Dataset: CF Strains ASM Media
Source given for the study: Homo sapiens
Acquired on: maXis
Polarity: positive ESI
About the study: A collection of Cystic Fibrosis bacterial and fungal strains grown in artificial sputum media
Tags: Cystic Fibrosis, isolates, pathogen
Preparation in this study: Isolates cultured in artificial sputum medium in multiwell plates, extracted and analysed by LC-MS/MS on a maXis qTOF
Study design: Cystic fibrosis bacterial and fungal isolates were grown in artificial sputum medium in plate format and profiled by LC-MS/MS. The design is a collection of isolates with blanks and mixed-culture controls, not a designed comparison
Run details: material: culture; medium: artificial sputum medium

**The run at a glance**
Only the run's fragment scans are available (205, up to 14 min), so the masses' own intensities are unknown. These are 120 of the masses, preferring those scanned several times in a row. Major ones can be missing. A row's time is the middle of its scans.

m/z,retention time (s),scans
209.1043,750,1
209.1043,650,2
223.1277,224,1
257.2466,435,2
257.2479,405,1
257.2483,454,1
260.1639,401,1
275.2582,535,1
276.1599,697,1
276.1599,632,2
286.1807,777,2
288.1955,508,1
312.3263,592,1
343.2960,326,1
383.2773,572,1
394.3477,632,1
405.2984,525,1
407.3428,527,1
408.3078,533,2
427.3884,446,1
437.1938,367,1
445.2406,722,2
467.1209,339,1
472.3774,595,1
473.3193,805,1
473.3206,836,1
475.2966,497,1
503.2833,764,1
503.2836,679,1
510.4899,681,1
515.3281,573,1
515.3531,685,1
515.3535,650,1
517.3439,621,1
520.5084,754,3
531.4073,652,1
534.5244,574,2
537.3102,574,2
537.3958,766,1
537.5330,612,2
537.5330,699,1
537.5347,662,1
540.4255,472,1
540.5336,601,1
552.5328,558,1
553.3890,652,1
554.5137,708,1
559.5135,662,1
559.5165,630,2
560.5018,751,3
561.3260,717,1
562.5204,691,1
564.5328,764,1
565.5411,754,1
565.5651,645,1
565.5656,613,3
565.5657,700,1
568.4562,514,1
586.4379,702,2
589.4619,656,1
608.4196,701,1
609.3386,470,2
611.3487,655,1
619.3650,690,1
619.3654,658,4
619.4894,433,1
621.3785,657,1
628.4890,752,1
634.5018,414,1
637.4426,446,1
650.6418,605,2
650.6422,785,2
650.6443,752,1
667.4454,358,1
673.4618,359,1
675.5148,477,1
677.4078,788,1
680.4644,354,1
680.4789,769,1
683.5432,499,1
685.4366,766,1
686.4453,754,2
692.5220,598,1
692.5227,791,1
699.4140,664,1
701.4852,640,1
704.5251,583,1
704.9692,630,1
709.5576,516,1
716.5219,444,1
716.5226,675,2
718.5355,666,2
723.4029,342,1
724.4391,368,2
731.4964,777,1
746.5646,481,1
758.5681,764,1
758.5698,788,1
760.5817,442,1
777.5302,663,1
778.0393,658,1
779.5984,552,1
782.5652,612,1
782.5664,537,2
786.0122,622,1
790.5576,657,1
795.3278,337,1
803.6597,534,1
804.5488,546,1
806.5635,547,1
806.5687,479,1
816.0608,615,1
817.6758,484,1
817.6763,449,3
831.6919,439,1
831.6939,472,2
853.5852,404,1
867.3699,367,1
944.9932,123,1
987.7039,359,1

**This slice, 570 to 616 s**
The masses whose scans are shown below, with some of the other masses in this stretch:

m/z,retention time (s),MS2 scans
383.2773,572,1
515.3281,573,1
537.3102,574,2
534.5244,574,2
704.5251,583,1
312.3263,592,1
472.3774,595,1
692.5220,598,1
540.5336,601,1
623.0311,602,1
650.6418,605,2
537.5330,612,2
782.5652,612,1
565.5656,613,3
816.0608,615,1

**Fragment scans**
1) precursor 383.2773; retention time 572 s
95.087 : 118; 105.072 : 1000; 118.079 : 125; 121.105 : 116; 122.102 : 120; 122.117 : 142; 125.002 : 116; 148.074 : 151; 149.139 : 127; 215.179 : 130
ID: Fragments with one fitting formula: 149.139 C5H17N4O+, 95.087 C7H11+.

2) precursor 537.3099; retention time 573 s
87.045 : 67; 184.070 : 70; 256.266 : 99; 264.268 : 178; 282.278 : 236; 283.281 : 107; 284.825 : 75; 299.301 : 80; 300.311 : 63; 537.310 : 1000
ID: Best ion formula, uncertain: C31H47NaO4P+. Another ion of the same compound would help confirm this.

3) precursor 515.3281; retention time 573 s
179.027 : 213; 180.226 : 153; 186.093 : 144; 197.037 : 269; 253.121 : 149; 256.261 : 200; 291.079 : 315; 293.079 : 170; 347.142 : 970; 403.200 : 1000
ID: Best ion formula, uncertain: C31H48O4P+.
Assigned peaks: 403.200: C23H32O4P+; 347.142: C19H24O4P+; 291.079: C15H16O4P+; 197.037: C9H10O3P+

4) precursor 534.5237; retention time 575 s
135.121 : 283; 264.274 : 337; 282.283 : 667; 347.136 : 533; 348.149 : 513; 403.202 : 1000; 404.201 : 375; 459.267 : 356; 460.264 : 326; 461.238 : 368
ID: Best ion formula, uncertain: C35H68NO2+. A better scan would help confirm this. Some main peaks are unassigned, so the spectrum may be mixed.

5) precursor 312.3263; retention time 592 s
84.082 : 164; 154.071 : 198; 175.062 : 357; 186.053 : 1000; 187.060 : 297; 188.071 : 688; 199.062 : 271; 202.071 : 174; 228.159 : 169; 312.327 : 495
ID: Best ion formula, uncertain: C20H42NO+. A better scan would help confirm this. Some main peaks are unassigned, so the spectrum may be mixed.

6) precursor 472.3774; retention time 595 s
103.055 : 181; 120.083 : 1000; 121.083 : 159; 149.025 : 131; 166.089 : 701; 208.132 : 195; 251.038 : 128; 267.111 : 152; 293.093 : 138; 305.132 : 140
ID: Best ion formula, uncertain: C30H50NO3+. Some main peaks are unassigned, so the spectrum may be mixed.

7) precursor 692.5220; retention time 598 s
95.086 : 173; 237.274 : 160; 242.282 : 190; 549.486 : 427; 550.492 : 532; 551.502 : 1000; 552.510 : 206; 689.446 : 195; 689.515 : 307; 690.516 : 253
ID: Best ion formula, uncertain: C37H75NO8P+. Likely class: Glycerophospholipids.
Assigned peaks: 551.502: C35H67O4+; 550.492: C31H69NO4P+; 549.486: C35H65O4+; 95.086: C7H11+

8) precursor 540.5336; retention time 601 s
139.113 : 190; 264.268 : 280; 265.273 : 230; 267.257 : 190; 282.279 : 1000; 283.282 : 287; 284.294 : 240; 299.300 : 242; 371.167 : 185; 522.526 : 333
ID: Best ion formula, uncertain: C34H70NO3+. Some main peaks are unassigned, so the spectrum may be mixed.

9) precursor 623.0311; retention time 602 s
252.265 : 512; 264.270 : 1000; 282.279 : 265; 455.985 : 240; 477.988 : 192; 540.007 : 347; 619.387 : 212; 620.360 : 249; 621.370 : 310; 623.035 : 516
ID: Unassigned.

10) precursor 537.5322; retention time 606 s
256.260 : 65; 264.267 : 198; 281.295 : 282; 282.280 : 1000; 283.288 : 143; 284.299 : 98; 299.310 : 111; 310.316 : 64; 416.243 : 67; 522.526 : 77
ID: Best ion formula, uncertain: C34H69N2O2+. A better scan would help confirm this.
Assigned peaks: 282.280: C18H36NO+; 281.295: C18H37N2+; 264.267: C18H34N+
Ranked candidates for C34H68N2O2 [M+H]+: N-[2-(hexadecanoylamino)ethyl]hexadecanamide, CCCCCCCCCCCCCCCC(=O)NCCNC(=O)CCCCCCCCCCCCCCC (24%); something else (76%)

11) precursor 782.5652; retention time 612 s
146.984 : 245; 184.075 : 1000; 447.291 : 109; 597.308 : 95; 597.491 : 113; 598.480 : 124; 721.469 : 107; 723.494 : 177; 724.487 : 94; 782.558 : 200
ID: Ion C44H81NO8P+, likely [M+H]+ of C44H80NO8P; structure open.
Assigned peaks: 724.487: C40H71NO8P+ (loss of C4H10); 723.494: C41H72O8P+ (loss of C3H9N); 146.984: C4H4O4P+

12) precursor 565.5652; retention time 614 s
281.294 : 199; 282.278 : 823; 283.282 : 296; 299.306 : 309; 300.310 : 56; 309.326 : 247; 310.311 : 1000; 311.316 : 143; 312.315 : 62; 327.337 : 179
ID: Likely N-[2-(hexadecanoylamino)ethyl]octadecanamide, CCCCCCCCCCCCCCCCCC(=O)NCCNC(=O)CCCCCCCCCCCCCCC or a close isomer (C36H72N2O2, [M+H]+).
Assigned peaks: 327.337: C20H43N2O+; 310.311: C20H40NO+; 309.326: C20H41N2+; 299.306: C18H39N2O+; 282.278: C18H36NO+; 281.294: C18H37N2+

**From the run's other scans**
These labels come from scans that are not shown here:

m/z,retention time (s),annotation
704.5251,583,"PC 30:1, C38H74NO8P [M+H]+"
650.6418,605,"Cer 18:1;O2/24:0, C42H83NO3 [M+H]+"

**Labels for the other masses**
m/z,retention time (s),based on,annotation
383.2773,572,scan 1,unassigned
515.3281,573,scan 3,tentatively C31H48O4P+
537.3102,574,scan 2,tentatively C31H47NaO4P+
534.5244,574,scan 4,tentatively C35H68NO2+ (the spectrum may be mixed)
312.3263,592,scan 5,tentatively C20H42NO+ (the spectrum may be mixed)
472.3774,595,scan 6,tentatively C30H50NO3+ (the spectrum may be mixed)
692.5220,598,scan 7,tentatively C37H75NO8P+
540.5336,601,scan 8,tentatively C34H70NO3+ (the spectrum may be mixed)
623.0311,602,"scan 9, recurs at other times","unassigned (perhaps background, or a peak's tail)"
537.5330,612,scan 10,tentatively C34H69N2O2+
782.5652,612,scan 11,probably C44H80NO8P [M+H]+
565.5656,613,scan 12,"likely N-[2-(hexadecanoylamino)ethyl]octadecanamide or an isomer, C36H72N2O2 [M+H]+, usually a lab contaminant"
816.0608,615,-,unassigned